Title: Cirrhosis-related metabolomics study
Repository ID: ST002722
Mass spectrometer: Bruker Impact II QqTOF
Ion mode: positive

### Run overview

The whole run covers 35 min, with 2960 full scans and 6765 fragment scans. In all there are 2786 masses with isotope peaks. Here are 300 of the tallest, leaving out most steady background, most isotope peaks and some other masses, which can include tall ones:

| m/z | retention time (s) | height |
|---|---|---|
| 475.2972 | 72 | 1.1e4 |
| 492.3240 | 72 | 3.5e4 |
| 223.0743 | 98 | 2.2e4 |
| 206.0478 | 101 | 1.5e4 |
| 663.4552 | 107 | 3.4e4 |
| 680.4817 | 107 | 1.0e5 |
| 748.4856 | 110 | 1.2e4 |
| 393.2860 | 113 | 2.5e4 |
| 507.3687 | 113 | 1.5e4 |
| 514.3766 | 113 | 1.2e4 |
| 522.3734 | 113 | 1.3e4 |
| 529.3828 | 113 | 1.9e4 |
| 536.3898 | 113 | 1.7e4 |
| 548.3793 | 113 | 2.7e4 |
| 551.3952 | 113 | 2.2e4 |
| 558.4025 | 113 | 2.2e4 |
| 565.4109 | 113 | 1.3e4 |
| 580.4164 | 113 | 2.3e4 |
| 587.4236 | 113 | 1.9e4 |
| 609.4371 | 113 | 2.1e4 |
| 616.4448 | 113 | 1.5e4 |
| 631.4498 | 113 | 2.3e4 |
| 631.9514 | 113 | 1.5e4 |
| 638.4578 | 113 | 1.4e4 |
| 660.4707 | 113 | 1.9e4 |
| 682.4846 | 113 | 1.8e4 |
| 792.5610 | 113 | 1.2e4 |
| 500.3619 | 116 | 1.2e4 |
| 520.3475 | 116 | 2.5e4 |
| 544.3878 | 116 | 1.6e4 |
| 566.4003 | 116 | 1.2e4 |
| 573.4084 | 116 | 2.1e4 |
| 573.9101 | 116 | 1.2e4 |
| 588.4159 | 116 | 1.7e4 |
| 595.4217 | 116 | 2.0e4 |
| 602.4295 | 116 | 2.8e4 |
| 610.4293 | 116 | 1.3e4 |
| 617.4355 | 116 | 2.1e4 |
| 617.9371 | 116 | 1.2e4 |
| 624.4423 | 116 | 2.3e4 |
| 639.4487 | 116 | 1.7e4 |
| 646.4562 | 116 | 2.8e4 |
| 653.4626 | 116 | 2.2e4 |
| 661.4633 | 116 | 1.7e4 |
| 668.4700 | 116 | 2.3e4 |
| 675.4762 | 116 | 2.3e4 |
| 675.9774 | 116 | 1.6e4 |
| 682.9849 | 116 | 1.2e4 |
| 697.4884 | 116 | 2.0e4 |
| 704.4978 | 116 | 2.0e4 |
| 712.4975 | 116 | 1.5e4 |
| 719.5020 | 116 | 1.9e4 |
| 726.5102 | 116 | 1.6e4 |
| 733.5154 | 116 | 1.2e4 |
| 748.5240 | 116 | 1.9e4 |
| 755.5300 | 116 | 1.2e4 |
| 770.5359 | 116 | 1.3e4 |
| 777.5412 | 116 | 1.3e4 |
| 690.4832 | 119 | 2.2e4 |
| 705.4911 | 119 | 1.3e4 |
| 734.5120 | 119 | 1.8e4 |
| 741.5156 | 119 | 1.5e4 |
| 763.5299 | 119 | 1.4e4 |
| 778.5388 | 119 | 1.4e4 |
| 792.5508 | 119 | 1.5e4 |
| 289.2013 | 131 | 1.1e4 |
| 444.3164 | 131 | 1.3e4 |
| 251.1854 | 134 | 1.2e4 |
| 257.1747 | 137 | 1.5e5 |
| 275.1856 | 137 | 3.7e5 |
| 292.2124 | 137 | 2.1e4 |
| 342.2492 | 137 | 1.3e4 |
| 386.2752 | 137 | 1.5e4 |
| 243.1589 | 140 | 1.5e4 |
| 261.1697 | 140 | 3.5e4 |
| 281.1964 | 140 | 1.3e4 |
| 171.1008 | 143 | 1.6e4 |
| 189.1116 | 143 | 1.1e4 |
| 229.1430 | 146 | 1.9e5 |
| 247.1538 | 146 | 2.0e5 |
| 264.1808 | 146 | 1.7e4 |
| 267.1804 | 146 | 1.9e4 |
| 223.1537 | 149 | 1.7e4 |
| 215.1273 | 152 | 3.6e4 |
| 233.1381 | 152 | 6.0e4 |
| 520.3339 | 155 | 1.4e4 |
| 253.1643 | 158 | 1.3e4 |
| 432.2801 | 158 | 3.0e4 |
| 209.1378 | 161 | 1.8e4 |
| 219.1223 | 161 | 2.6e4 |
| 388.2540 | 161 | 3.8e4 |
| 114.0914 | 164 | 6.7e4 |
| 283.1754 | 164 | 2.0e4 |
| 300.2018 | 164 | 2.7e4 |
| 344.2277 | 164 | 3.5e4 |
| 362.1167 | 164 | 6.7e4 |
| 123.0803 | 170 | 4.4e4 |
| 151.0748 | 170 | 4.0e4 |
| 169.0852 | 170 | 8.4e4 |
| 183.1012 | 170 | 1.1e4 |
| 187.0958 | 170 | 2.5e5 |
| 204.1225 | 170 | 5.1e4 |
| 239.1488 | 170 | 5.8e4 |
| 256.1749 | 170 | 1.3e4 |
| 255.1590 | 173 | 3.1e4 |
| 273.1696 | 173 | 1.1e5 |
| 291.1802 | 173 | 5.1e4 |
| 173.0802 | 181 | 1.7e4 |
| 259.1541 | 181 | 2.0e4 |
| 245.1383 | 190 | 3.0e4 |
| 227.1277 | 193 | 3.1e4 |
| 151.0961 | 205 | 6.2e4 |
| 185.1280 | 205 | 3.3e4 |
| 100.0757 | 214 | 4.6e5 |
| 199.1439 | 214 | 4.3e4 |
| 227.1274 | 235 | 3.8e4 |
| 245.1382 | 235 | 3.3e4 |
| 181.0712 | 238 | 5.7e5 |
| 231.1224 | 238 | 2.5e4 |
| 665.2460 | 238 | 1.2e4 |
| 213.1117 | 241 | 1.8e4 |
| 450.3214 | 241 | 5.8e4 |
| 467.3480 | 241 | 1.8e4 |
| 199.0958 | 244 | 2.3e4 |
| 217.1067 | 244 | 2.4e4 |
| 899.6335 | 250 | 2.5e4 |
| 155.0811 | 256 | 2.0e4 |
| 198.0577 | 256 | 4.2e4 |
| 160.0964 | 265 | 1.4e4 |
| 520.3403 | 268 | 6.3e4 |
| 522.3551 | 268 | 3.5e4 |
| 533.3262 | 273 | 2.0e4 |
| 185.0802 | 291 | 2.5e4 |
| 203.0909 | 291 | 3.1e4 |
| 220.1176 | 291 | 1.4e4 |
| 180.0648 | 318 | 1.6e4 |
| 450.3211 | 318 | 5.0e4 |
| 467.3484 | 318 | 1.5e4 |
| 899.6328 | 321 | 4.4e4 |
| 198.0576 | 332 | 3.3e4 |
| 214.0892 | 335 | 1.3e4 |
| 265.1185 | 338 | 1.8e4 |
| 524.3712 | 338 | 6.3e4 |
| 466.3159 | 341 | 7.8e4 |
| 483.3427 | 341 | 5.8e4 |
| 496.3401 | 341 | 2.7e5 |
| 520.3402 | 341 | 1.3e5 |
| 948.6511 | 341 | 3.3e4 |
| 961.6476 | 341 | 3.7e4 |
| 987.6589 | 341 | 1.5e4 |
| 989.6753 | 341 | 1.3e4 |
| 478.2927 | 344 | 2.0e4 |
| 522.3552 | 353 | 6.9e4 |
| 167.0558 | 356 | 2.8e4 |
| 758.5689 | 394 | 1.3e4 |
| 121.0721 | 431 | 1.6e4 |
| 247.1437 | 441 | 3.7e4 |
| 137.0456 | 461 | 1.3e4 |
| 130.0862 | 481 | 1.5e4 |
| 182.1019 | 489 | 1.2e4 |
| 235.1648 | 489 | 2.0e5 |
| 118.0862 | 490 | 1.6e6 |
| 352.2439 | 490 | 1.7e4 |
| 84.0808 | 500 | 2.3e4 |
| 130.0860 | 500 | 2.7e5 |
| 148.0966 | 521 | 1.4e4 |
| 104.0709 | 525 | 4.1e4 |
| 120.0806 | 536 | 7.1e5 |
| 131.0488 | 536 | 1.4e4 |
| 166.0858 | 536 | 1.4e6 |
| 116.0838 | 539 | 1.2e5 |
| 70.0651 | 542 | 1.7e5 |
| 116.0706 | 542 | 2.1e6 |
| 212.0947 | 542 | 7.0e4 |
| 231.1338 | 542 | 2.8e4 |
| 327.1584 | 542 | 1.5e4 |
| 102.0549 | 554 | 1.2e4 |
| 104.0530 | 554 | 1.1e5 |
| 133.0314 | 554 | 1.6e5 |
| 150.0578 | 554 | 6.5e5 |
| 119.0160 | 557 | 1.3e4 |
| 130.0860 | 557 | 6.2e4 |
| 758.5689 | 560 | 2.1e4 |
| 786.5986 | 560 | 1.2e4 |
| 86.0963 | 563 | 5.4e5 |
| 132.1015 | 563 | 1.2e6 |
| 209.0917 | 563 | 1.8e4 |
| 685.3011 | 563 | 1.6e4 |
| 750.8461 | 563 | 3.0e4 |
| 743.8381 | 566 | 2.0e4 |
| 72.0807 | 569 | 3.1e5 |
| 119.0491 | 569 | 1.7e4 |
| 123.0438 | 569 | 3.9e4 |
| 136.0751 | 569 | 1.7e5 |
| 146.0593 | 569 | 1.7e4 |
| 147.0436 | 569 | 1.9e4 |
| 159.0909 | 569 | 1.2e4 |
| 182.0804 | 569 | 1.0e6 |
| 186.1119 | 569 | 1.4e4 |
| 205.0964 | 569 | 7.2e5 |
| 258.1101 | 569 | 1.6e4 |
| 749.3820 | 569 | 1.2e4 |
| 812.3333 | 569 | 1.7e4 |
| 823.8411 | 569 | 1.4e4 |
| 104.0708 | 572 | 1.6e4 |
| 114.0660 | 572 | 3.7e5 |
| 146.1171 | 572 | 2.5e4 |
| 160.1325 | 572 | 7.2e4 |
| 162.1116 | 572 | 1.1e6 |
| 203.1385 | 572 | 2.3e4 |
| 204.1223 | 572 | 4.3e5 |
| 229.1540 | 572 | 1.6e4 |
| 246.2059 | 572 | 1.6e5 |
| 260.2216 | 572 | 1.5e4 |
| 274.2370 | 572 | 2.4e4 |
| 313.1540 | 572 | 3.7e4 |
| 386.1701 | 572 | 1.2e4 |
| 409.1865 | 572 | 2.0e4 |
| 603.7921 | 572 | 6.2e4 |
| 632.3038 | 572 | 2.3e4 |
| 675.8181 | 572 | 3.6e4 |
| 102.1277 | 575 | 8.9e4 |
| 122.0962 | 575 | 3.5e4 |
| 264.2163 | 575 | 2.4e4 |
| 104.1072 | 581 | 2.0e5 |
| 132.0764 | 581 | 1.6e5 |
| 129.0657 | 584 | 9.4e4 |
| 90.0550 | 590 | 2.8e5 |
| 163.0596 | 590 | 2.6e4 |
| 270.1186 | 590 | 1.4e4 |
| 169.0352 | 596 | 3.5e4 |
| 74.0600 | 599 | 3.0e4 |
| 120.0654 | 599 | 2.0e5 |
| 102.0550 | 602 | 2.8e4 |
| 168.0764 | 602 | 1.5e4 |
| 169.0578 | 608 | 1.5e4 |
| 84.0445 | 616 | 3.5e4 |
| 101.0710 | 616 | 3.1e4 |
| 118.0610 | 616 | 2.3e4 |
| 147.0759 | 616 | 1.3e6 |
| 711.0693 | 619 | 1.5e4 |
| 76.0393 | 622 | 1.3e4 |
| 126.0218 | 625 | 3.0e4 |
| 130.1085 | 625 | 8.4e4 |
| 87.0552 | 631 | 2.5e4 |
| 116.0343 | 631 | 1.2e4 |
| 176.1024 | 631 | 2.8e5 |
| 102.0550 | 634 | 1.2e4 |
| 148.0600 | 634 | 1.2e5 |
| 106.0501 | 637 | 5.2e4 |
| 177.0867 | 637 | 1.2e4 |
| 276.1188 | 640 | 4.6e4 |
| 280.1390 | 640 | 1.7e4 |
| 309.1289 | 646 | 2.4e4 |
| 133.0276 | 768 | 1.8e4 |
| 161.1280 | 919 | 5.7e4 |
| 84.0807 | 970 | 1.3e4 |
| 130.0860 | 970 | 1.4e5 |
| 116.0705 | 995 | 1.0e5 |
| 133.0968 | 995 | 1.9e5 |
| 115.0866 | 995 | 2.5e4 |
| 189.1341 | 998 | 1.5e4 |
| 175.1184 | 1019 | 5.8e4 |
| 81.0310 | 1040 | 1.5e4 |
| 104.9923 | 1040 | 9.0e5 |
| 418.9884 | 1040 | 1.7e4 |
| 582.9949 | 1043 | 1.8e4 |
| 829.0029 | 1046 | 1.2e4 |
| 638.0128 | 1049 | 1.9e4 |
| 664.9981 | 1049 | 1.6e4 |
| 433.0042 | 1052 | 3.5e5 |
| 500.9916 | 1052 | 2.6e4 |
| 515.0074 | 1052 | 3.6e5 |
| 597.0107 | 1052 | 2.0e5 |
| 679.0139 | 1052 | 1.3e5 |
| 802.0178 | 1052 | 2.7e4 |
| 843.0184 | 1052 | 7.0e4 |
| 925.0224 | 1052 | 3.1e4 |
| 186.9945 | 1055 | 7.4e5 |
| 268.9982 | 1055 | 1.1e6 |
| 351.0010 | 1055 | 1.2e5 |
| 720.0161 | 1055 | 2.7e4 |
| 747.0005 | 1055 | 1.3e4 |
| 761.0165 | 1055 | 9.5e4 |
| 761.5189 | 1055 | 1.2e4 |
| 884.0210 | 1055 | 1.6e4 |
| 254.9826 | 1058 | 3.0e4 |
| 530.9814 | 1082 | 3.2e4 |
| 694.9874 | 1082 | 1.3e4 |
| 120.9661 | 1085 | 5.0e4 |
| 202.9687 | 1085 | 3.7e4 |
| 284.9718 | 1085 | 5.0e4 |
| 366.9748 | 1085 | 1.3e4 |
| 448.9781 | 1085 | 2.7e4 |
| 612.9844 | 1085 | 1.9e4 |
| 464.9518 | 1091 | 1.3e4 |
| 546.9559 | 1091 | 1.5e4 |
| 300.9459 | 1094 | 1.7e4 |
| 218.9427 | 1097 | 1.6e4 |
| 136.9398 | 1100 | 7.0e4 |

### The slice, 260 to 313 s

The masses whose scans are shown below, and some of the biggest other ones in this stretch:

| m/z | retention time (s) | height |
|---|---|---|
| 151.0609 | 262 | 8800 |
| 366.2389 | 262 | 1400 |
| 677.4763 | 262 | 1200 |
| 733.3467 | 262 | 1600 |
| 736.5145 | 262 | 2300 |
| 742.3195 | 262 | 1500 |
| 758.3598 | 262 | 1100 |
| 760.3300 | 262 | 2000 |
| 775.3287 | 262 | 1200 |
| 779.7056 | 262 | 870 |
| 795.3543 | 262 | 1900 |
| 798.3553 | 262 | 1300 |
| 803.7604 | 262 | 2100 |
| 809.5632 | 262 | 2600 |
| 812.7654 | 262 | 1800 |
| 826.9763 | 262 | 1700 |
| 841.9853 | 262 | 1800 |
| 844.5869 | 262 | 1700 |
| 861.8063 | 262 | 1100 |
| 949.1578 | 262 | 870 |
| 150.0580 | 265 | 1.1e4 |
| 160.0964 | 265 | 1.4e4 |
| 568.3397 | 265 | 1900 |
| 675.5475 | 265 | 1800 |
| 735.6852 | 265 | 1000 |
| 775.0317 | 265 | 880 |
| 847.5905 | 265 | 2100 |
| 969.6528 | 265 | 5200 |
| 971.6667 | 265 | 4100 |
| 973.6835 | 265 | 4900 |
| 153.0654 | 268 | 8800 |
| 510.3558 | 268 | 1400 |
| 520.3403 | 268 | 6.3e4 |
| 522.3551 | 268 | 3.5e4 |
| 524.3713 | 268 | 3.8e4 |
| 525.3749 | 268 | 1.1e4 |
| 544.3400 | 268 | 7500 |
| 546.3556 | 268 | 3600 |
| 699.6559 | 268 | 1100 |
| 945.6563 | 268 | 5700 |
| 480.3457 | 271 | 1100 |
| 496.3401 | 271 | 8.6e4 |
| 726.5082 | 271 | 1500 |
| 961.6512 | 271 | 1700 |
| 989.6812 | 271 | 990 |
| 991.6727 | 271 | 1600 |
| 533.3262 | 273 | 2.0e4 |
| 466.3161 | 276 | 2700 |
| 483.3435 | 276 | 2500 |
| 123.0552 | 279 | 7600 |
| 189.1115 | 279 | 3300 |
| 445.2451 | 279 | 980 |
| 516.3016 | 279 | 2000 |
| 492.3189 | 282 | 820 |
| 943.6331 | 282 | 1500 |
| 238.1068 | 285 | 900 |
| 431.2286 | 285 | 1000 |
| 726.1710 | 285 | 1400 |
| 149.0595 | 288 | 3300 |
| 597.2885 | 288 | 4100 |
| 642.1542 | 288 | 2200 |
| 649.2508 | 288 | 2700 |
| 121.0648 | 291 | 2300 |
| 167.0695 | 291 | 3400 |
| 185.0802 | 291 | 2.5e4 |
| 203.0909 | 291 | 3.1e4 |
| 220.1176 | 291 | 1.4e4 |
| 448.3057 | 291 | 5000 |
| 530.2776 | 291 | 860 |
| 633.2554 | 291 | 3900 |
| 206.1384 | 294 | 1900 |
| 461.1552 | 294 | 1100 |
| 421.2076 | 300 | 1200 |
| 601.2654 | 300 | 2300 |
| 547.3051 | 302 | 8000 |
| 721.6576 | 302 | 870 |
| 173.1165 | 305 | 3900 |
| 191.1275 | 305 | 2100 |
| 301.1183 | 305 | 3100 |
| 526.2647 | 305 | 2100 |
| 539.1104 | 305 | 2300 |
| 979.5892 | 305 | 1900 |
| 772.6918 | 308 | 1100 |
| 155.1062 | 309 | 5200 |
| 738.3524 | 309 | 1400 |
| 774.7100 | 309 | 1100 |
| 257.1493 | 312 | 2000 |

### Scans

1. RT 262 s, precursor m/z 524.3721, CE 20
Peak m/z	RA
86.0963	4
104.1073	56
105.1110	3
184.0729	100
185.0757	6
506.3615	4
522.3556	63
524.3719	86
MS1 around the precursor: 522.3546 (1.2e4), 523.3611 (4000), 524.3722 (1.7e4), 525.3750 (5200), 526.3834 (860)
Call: Lipid: LPC 18:0 (C26H54NO7P, [M+H]+).
Annotated peaks:
104.1073: C5H14NO+
184.0729: C5H15NO4P+
524.3719: C26H55NO7P+ (precursor)

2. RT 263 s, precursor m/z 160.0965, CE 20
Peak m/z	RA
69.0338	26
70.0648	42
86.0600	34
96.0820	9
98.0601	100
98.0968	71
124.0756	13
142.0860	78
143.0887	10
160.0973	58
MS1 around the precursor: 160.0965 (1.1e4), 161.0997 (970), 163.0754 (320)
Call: Likely formula C7H13NO3 ([M+H]+, ion C7H14NO3+). Estimated probability 0.95.
Chance of each structure for C7H13NO3 [M+H]+:
1-(2,3-dihydroxypropyl)pyrrolidin-2-one, O=C1CCCN1CC(O)CO (in silico), p=0.11
O=C(O)CC(O)C1CCCN1 (in silico), p=0.05
C2:0 N-Acyl 5-aminovaleric acid, CC(=O)NCCCCC(=O)O, p=0.03
something else, p=0.81
Annotated peaks:
69.0338: C4H5O+ loss of C3H9NO2
70.0648: C4H8N+ loss of C3H6O3
86.0600: C4H8NO+ loss of C3H6O2
96.0820: C6H10N+ loss of CH2O2 + H2O
98.0601: C5H8NO+ loss of C2H6O2
98.0968: C6H12N+ loss of CH2O3
124.0756: C7H10NO+ loss of 2 H2O
142.0860: C7H12NO2+ loss of H2O
160.0973: C7H14NO3+ (precursor)

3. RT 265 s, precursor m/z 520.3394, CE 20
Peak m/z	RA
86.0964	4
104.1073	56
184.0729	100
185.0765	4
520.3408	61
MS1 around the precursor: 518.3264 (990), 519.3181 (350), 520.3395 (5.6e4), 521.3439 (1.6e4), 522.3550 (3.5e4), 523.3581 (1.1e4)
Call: lysophosphatidylcholine; LPC 18:2; C26H50NO7P; [M+H]+. The chain is known only by its carbons and double bonds.
Annotated peaks:
104.1073: C5H14NO+
184.0729: C5H15NO4P+
520.3408: C26H51NO7P+ (precursor)

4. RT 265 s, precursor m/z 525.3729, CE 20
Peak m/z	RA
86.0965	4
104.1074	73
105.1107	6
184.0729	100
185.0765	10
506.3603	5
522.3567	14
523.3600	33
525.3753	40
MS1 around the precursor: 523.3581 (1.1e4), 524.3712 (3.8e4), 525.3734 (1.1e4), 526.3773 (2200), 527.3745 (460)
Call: The ion is C26H55NO7P+. Estimated probability 0.98. Class: Glycerophospholipids. The selected precursor is its M+1 isotope peak.

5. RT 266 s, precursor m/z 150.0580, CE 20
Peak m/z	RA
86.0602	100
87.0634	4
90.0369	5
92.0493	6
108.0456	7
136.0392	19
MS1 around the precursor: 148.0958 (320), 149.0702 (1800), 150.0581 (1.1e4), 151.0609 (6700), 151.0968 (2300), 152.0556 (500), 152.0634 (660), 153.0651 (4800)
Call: By mass alone: 86.0602 C4H8NO+.

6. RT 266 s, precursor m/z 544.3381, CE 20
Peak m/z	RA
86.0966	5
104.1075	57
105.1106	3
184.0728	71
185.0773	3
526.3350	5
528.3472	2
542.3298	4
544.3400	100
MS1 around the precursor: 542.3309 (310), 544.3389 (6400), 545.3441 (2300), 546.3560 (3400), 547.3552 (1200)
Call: Likely the lipid LPC 20:4 (C28H50NO7P, [M+H]+). Estimated probability 0.87.
Annotated peaks:
86.0966: C5H12N+
104.1075: C5H14NO+
184.0728: C5H15NO4P+
526.3350: C28H49NO6P+ loss of H2O
544.3400: C28H51NO7P+ (precursor)

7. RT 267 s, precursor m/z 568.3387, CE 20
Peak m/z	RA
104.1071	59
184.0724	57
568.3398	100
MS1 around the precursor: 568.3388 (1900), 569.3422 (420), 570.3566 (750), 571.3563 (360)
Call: Comes out with scan 1, and the two masses fit one molecule, C26H54NO7P, as [M+H]+ there and [M+2Na-H]+ here. Without that clue: Likely formula C30H50NO7P ([M+H]+, ion C30H51NO7P+). Estimated probability 0.85. Class: Glycerophospholipids.
Annotated peaks:
104.1071: C5H14NO+
184.0724: C5H15NO4P+
568.3398: C30H51NO7P+ (precursor)

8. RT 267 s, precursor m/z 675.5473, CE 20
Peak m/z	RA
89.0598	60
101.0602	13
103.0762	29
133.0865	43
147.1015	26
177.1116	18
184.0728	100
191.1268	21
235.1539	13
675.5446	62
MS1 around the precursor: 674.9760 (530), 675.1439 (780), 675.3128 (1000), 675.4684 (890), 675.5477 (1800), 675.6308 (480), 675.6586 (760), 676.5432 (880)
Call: Likely the lipid SM 32:1;O2 (C37H75N2O6P, [M+H]+). Estimated probability 0.77. The spectrum may be mixed.
Annotated peaks:
101.0602: C5H9O2+
103.0762: C5H11O2+
147.1015: C7H15O3+
184.0728: C5H15NO4P+
675.5446: C37H76N2O6P+ (precursor)

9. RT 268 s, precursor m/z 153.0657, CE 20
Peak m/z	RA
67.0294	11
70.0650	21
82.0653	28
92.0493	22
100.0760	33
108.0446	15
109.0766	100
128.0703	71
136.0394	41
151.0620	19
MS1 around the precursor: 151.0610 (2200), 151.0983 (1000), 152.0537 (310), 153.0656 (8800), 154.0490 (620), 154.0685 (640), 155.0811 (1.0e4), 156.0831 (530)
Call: [M+H]+ of C7H8N2O2; best candidate, uncertain: N1-Methyl-4-pyridone-3-carboxamide, Cn1ccc(=O)c(C(N)=O)c1. Estimated probability 0.69. Class: Pyridines and derivatives.
Chance of each structure for C7H8N2O2 [M+H]+:
N1-Methyl-4-pyridone-3-carboxamide, Cn1ccc(=O)c(C(N)=O)c1, p=0.69
3,4-Diaminobenzoic acid, Nc1ccc(C(=O)O)cc1N, p=0.04
something else, p=0.27
Annotated peaks:
67.0294: C3H3N2+ loss of C4H6O2
70.0650: C4H8N+ loss of C3HNO2
82.0653: C5H8N+ loss of C2HNO2
92.0493: C6H6N+ loss of CH3NO2
108.0446: C6H6NO+ loss of CH3NO
109.0766: C6H9N2+ loss of CO2
136.0394: C7H6NO2+ loss of NH3

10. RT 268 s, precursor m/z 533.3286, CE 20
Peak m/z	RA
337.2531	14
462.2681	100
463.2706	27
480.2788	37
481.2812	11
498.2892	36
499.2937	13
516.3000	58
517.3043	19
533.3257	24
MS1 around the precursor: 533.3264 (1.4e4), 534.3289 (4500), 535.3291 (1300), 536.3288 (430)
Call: Tentative: Taurocholic acid (C26H45NO7S, [M+NH4]+), CC(CCC(O)=NCCS(=O)(=O)O)C1CCC2C3C(O)CC4CC(O)CCC4(C)C3CC(O)C12C, or a close isomer. Compound class: Lipids and lipid-like molecules / Steroids and steroid derivatives.
Annotated peaks:
462.2681: C26H40NO4S+
480.2788: C26H42NO5S+ loss of 2 H2O + NH3
498.2892: C26H44NO6S+ loss of H2O + NH3
516.3000: C26H46NO7S+ loss of NH3
533.3257: C26H49N2O7S+ (precursor)

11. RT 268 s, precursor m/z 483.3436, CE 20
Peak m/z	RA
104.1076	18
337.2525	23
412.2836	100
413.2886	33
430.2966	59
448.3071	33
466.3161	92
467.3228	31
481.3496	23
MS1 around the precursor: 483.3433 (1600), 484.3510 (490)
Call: [M+NH4]+ of C26H43NO6: glycocholic acid, CC(CCC(=O)NCC(=O)O)C1CCC2C3C(O)CC4CC(O)CCC4(C)C3CC(O)C12C, or an isomer much like it. Estimated probability 0.97. Class: Steroids and steroid derivatives.
Chance of each structure for C26H43NO6 [M+NH4]+:
glycocholic acid, CC(CCC(=O)NCC(=O)O)C1CCC2C3C(O)CC4CC(O)CCC4(C)C3CC(O)C12C, p=0.17
CC(CCC(=O)NCC(=O)O)C1CCC2C3(O)CCC4CC(O)CCC4(C)C3CC(O)C12C, p=0.15
glycohyocholic acid, CC(CCC(=O)NCC(=O)O)C1CCC2C3C(O)C(O)C4CC(O)CCC4(C)C3CCC12C, p=0.13
CC(CCC(=O)NCC(=O)O)C1CCC2C3CC(O)C4CC(O)CCC4(C)C3CC(O)C12C, p=0.12
something else, p=0.43
Annotated peaks:
104.1076: C5H14NO+
412.2836: C26H38NO3+
430.2966: C26H40NO4+ loss of 2 H2O + NH3
448.3071: C26H42NO5+ loss of H2O + NH3
466.3161: C26H44NO6+ loss of NH3

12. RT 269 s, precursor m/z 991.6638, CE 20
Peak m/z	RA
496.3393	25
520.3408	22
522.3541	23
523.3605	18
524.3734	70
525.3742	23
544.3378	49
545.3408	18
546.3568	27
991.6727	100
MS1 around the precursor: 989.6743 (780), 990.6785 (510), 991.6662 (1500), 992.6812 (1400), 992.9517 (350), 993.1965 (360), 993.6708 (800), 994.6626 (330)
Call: The ion is C48H101N2O14P2+. A better scan would help confirm this. Much of the strong signal is not assigned to this ion.

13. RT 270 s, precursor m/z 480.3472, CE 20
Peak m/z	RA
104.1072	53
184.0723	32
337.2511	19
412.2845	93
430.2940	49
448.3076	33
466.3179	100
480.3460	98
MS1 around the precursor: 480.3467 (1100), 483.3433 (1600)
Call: Likely formula C24H50NO6P ([M+H]+, ion C24H51NO6P+). A better scan would help confirm this. Estimated probability 0.77.
Annotated peaks:
104.1072: C5H14NO+
184.0723: C5H15NO4P+
337.2511: C17H38O4P+
412.2845: C19H43NO6P+ loss of C5H8
480.3460: C24H51NO6P+ (precursor)

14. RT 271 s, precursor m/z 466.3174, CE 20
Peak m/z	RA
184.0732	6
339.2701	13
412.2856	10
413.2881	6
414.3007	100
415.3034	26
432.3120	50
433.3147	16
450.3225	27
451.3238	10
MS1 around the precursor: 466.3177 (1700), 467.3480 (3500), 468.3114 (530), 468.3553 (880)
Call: Appears at about the same time as scan 11, and together they fit one molecule, C26H43NO6, as [M+NH4]+ there and [M+H]+ here. The ion is then C26H44NO6+.

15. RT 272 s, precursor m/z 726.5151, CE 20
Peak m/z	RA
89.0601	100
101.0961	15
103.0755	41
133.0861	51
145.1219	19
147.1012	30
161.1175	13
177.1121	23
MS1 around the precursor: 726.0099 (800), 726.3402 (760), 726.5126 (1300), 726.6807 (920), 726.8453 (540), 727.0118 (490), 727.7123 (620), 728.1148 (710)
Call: Formula candidates: C40H72NO10+ 0.15. By mass alone: 89.0601 C4H9O2+. Possible markers: 89.0601 (polyethylene glycol unit). The spectrum may be mixed.

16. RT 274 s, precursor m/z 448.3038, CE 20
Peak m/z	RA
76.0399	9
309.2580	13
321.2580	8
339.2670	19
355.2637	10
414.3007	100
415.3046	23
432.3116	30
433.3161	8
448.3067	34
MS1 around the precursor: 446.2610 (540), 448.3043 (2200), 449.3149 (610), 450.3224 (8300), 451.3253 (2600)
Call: The ion is C26H42NO5+.

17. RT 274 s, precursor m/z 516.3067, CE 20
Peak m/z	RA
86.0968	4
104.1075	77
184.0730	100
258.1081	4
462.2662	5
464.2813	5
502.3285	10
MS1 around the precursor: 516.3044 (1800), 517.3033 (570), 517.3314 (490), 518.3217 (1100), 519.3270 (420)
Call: Appears at about the same time as scan 10, and together they fit one molecule, C26H45NO7S, as [M+NH4]+ there and [M+H]+ here. Going by this scan only: Tentatively the lipid LPC 18:4 (C26H46NO7P, [M+H]+). Estimated probability 0.69.
Annotated peaks:
86.0968: C5H12N+
104.1075: C5H14NO+
184.0730: C5H15NO4P+
258.1081: C8H21NO6P+
462.2662: C22H41NO7P+ loss of C4H6
464.2813: C22H43NO7P+ loss of C4H4

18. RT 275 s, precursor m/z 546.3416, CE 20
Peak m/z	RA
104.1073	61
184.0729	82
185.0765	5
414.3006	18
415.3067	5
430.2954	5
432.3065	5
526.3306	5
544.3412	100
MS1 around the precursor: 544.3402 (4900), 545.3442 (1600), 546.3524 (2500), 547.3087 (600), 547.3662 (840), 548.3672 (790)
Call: This mass peaks at the same time as that of scan 1, and the two masses fit one molecule, C26H54NO7P, as [M+H]+ there and [M+Na]+ here. From this scan alone: Neutral losses: C5H8O4 to 414.3006. By mass alone: 104.1073 C5H14NO+. Possible markers: 104.1073 (choline).

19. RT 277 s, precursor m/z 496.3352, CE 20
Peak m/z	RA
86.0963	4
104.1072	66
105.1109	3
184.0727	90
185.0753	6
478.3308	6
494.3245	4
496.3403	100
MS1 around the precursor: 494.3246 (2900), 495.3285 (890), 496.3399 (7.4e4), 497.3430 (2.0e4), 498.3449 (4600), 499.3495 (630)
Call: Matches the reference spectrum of LPC 16:0: C24H51NO7P, ion [M]+. The spectrum gives chain length, not branching or attachment site. Class: lysophosphatidylcholine.
Annotated peaks:
86.0963: C5H12N+
104.1072: C5H14NO+
184.0727: C5H15NO4P+
478.3308: C24H49NO6P+ loss of H2O
496.3403: C24H51NO7P+ (precursor)

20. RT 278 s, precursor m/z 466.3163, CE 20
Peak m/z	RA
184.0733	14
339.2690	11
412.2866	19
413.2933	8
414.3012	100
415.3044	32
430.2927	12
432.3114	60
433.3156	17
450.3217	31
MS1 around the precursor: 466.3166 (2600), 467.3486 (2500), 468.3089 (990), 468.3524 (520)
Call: Comes out with scan 11, and the two masses fit one molecule, C26H43NO6, as [M+NH4]+ there and [M+H]+ here. That would make the ion C26H44NO6+.

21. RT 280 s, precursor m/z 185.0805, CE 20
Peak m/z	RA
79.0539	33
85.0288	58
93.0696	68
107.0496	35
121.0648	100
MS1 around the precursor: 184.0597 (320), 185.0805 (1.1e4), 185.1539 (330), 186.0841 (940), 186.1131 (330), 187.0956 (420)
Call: Likely formula C9H12O4 ([M+H]+, ion C9H13O4+). A better scan would help confirm this. Estimated probability 0.79.
Annotated peaks:
79.0539: C6H7+
85.0288: C4H5O2+
93.0696: C7H9+ loss of C2H4O4
107.0496: C7H7O+ loss of C2H6O3
121.0648: C8H9O+ loss of CH2O2 + H2O

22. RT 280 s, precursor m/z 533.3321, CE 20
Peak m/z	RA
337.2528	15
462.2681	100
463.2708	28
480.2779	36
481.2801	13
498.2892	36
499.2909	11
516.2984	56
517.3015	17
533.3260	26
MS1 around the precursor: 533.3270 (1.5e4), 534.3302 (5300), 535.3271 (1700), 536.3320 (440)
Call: [M+NH4]+ of C26H45NO7S; probably Taurocholic acid, CC(CCC(=O)NCCS(=O)(=O)O)C1CCC2C3C(O)CC4CC(O)CCC4(C)C3CC(O)C12C or a near isomer. Estimated probability 0.71. Class: Steroids and steroid derivatives.
Chance of each structure for C26H45NO7S [M+NH4]+:
Taurocholic acid, CC(CCC(=O)NCCS(=O)(=O)O)C1CCC2C3C(O)CC4CC(O)CCC4(C)C3CC(O)C12C, p=0.18
CC(CCC(=O)NCCS(=O)(=O)O)C1CCC2C3C(O)CC4CC(O)CCC4(C)C3(O)CCC12C, p=0.09
CC(CCC(=O)NCCS(=O)(=O)O)C1CCC2C3CC(O)C4CC(O)CCC4(C)C3CC(O)C12C, p=0.05
something else, p=0.68
Annotated peaks:
462.2681: C26H40NO4S+
480.2779: C26H42NO5S+ loss of 2 H2O + NH3
498.2892: C26H44NO6S+ loss of H2O + NH3
516.2984: C26H46NO7S+ loss of NH3
533.3260: C26H49N2O7S+ (precursor)

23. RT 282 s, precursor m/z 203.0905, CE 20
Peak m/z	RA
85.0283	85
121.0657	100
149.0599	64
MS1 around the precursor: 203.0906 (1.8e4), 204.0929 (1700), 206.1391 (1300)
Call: Likely formula C9H14O5 ([M+H]+, ion C9H15O5+). This ion alone may not settle the call. Estimated probability 0.87.
Annotated peaks:
85.0283: C4H5O2+
121.0657: C8H9O+
149.0599: C9H9O2+ loss of 3 H2O

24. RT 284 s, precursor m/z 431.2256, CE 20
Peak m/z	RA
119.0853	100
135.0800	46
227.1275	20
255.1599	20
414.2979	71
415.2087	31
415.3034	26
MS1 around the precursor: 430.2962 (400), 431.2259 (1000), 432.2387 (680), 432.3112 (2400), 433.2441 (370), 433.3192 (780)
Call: Ion formula probably C21H35O9+. This spectrum alone may not be enough to confirm it. Estimated probability 0.53.
Annotated peaks:
119.0853: C9H11+
135.0800: C9H11O+
227.1275: C12H19O4+
255.1599: C14H23O4+

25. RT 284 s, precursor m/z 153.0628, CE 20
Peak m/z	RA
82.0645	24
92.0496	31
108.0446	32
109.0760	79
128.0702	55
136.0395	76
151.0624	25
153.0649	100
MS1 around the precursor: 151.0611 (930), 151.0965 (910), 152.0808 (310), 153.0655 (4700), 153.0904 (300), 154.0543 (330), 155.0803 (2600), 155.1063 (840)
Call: Likely formula C7H8N2O2 ([M+H]+, ion C7H9N2O2+). Estimated probability 0.88.
Chance of each structure for C7H8N2O2 [M+H]+:
N1-Methyl-4-pyridone-3-carboxamide, Cn1ccc(=O)c(C(N)=O)c1, p=0.41
3,5-diaminobenzoic acid, Nc1cc(N)cc(C(=O)O)c1, p=0.06
something else, p=0.53
Annotated peaks:
82.0645: C5H8N+ loss of C2HNO2
92.0496: C6H6N+ loss of CH3NO2
108.0446: C6H6NO+ loss of CH3NO
109.0760: C6H9N2+ loss of CO2
136.0395: C7H6NO2+ loss of NH3

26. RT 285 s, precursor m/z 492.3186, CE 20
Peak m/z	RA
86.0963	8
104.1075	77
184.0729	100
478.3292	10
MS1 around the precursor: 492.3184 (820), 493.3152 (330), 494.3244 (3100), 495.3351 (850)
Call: By mass alone: 104.1075 C5H14NO+, 86.0963 C5H12N+. Possible markers: 104.1075 (choline).

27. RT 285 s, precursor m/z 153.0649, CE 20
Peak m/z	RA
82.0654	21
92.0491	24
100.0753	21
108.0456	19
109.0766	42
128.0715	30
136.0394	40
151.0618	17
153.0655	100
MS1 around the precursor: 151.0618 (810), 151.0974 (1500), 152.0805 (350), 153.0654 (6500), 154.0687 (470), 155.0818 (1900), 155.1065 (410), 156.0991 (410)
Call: [M+H]+ of C7H8N2O2; best candidate, uncertain: N1-Methyl-4-pyridone-3-carboxamide, Cn1ccc(=O)c(C(N)=O)c1. Estimated probability 0.69.
Chance of each structure for C7H8N2O2 [M+H]+:
N1-Methyl-4-pyridone-3-carboxamide, Cn1ccc(=O)c(C(N)=O)c1, p=0.69
3,4-Diaminobenzoic acid, Nc1ccc(C(=O)O)cc1N, p=0.04
something else, p=0.27
Annotated peaks:
82.0654: C5H8N+ loss of C2HNO2
92.0491: C6H6N+ loss of CH3NO2
108.0456: C6H6NO+ loss of CH3NO
109.0766: C6H9N2+ loss of CO2
136.0394: C7H6NO2+ loss of NH3

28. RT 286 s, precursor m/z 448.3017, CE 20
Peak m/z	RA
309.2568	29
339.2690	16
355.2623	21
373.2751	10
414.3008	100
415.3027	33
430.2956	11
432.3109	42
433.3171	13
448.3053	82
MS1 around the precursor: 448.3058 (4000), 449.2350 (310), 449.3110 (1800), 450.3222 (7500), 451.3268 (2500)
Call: The ion is C26H42NO5+.

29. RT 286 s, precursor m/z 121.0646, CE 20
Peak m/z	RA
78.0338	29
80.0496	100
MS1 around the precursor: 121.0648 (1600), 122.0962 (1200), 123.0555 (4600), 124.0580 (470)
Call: Appears at about the same time as scan 21, which has this ion among its fragments, so it may be a piece broken off in the ion source. Without that clue: Ion formula probably C8H9O+. Possibly formed in the source. Much of the strong signal is not assigned to this ion.

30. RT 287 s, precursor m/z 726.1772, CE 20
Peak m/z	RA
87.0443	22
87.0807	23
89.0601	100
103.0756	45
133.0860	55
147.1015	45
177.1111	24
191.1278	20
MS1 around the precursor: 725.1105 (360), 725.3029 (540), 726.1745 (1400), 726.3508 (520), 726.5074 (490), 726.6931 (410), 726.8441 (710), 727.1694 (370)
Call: By mass alone: 89.0601 C4H9O2+, 87.0443 C4H7O2+. Possible markers: 89.0601 (polyethylene glycol unit). The spectrum may be mixed.

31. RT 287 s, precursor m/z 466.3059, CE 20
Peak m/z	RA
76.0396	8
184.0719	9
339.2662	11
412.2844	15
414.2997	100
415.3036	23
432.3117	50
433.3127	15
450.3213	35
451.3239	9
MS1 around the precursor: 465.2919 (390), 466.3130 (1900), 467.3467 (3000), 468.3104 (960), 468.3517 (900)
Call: This mass peaks at the same time as that of scan 11, and the two masses fit one molecule, C26H43NO6, as [M+NH4]+ there and [M+H]+ here. Without that clue: By mass alone: 76.0396 C2H6NO2+.

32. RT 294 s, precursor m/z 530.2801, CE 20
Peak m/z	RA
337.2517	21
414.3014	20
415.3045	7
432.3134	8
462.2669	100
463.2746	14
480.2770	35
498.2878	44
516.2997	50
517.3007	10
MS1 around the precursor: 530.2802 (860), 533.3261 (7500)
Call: The ion is C26H44NO8S+. A better scan would help confirm this.

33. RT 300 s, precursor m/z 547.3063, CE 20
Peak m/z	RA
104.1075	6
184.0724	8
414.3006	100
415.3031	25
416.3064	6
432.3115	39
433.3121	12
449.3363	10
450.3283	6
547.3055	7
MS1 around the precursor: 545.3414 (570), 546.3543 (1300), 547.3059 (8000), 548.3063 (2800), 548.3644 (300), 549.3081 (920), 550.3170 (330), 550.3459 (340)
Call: Likely formula C26H43NO8S ([M+NH4]+, ion C26H47N2O8S+). Estimated probability 0.80. Class: Steroids and steroid derivatives.
Chance of each structure for C26H43NO8S [M+NH4]+:
CC(CCC(=O)NCC(=O)O)C1CCC2C3C(O)CC4CC(OS(=O)(=O)O)CCC4(C)C3CCC12C, p=0.06
glycochenodeoxycholic acid 7-sulfate, CC(CCC(=O)NCC(=O)O)C1CCC2C3C(OS(=O)(=O)O)CC4CC(O)CCC4(C)C3CCC12C, p=0.05
glycodeoxycholic acid 3-sulfate, CC(CCC(=O)NCC(=O)O)C1CCC2C3CCC4CC(OS(=O)(=O)O)CCC4(C)C3CC(O)C12C, p=0.04
something else, p=0.85
Annotated peaks:
104.1075: C5H14NO+
414.3006: C23H44NO3S+
432.3115: C23H46NO4S+
449.3363: C26H45N2O4+ loss of H2O4S
547.3055: C26H47N2O8S+ (precursor)

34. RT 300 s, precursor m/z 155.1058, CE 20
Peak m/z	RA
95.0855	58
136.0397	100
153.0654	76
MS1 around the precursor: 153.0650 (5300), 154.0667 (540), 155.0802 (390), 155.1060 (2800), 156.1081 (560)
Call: Ion formula probably C9H15O2+. Possibly formed in the source. Much of the strong signal is not assigned to this ion.

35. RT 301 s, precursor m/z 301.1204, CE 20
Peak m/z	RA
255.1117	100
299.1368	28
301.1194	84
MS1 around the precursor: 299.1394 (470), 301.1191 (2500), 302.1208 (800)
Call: Ion formula probably C16H17N2O4+. A better scan would help confirm this. Estimated probability 0.74.
Annotated peaks:
255.1117: C15H15N2O2+ loss of CH2O2
301.1194: C16H17N2O4+ (precursor)

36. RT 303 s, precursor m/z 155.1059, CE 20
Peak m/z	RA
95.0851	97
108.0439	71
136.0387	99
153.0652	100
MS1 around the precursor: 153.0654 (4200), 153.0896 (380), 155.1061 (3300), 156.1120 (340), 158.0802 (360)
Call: Ion formula probably C9H15O2+. This ion alone may not settle the call. Much of the strong signal is not assigned to this ion.

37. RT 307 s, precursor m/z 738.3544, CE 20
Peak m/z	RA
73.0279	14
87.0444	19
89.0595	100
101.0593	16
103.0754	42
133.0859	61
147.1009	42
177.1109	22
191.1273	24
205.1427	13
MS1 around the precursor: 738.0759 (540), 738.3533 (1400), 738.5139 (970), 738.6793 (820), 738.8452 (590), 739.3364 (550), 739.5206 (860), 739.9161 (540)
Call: Formula candidates: C33H56NO17+ 0.39. By mass alone: 89.0595 C4H9O2+, 87.0444 C4H7O2+, 73.0279 C3H5O2+. Possible markers: 89.0595 (polyethylene glycol unit). The spectrum may be mixed.

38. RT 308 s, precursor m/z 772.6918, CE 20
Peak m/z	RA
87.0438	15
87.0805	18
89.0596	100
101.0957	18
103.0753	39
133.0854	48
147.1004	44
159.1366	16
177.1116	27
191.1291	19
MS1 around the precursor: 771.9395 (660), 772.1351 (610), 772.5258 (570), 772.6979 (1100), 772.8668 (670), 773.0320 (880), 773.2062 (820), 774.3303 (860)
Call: By mass alone: 89.0596 C4H9O2+, 87.0438 C4H7O2+. Possible markers: 89.0596 (polyethylene glycol unit). The spectrum may be mixed.

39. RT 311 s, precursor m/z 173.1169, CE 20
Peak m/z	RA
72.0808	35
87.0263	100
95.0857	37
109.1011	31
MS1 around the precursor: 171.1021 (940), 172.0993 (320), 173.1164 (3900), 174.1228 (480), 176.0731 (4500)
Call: Ion formula probably C9H17O3+. Much of the strong signal is not assigned to this ion.

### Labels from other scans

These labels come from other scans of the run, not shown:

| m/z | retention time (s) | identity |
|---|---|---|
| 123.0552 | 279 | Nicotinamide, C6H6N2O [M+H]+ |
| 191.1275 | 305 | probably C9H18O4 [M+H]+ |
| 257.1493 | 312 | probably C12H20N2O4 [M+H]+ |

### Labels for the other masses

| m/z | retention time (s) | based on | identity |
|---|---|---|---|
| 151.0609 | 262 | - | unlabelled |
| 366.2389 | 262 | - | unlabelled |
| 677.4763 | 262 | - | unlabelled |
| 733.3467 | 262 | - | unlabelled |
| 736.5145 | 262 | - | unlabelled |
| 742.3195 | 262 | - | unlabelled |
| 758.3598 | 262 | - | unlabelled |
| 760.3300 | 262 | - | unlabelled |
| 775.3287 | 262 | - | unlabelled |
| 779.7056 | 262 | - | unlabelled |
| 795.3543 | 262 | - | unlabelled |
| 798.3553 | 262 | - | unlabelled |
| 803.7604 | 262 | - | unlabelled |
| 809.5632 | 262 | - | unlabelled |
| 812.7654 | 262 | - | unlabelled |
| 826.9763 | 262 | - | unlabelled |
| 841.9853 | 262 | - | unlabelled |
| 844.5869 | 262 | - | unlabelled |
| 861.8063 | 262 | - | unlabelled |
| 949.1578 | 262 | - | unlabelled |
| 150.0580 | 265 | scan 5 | unlabelled |
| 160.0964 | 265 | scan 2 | probably C7H13NO3 [M+H]+ |
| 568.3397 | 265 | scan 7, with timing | probably C30H50NO7P [M+H]+, though it may just be [M+2Na-H]+ of the molecule that gives 524.3713 (LPC 18:0) |
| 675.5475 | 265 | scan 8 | likely SM 32:1;O2, C37H75N2O6P [M+H]+ (the spectrum may be mixed) |
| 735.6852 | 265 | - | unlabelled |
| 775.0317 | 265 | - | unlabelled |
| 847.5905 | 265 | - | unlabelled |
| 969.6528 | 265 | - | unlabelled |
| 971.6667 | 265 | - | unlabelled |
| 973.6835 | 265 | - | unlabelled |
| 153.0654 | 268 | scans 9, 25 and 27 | tentatively N1-Methyl-4-pyridone-3-carboxamide, C7H8N2O2 [M+H]+ |
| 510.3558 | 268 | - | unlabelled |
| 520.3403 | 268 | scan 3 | LPC 18:2, C26H50NO7P [M+H]+ |
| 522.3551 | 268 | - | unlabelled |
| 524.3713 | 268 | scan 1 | LPC 18:0, C26H54NO7P [M+H]+ |
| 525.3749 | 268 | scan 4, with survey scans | probably an isotope peak of 524.3713 |
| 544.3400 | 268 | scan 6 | likely LPC 20:4, C28H50NO7P [M+H]+ |
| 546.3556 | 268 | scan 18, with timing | probably [M+Na]+ of the molecule that gives 524.3713 (LPC 18:0) |
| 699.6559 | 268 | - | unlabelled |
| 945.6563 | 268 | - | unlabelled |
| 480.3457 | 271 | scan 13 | probably C24H50NO6P [M+H]+ |
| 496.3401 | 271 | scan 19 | putatively LPC 16:0, C24H51NO7P [M]+ |
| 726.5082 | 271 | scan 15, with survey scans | probably an isotope peak of 726.0104 |
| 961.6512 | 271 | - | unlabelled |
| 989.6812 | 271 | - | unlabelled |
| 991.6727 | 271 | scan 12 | probably C48H101N2O14P2+ (the spectrum may be mixed) |
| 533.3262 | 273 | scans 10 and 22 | likely Taurocholic acid or an isomer, C26H45NO7S [M+NH4]+ |
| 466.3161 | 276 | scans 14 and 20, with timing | probably [M+H]+ of the molecule that gives 483.3435 (glycocholic acid or an isomer) |
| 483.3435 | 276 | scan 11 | glycocholic acid or an isomer, C26H43NO6 [M+NH4]+ |
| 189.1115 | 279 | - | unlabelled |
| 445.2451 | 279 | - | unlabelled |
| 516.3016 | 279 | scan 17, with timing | tentatively LPC 18:4, C26H46NO7P [M+H]+, though it may just be [M+H]+ of the molecule that gives 533.3262 (likely Taurocholic acid or an isomer) |
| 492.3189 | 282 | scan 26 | unlabelled |
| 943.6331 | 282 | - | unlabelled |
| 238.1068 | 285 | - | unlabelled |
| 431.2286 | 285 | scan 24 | tentatively C21H35O9+ |
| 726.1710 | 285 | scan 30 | unlabelled |
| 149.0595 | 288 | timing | probably an in-source fragment of the molecule that gives 203.0909 (C9H14O5) |
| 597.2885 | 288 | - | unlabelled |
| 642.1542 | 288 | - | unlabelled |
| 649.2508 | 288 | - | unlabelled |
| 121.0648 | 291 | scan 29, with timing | C8H9O+, probably an in-source fragment of the molecule that gives 203.0909 (C9H14O5) |
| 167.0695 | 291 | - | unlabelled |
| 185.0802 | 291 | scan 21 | probably C9H12O4 [M+H]+ |
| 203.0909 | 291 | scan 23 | probably C9H14O5 [M+H]+ |
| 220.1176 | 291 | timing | probably [M+NH4]+ of the molecule that gives 203.0909 (C9H14O5) |
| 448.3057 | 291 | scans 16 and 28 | probably C26H42NO5+ |
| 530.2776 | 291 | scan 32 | probably C26H44NO8S+ |
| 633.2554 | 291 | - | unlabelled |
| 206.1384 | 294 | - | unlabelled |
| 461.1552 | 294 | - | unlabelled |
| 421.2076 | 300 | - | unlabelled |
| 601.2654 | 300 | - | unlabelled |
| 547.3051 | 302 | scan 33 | probably C26H43NO8S [M+NH4]+ |
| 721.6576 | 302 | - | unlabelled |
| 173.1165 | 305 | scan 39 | tentatively C9H17O3+ (the spectrum may be mixed) |
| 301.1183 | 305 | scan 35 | tentatively C16H17N2O4+ |
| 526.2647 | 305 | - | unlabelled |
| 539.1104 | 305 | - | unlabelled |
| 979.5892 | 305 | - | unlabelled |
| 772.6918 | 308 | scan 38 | unlabelled |
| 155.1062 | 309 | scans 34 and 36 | tentatively C9H15O2+ (the spectrum may be mixed) |
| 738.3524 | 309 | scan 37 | unlabelled |
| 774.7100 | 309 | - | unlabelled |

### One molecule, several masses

- At 268 s, 2 masses probably come from one molecule, LPC 18:0 (C26H54NO7P): 524.3713 [M+H]+ and 546.3556 [M+Na]+.
- At 276 s, 2 masses probably come from one molecule, glycocholic acid or an isomer (C26H43NO6): 483.3435 [M+NH4]+ and 466.3161 [M+H]+.
- At 291 s, 4 masses probably come from one molecule, C9H14O5: 203.0909 [M+H]+, 220.1176 [M+NH4]+, 121.0648 fragment and 149.0595 fragment.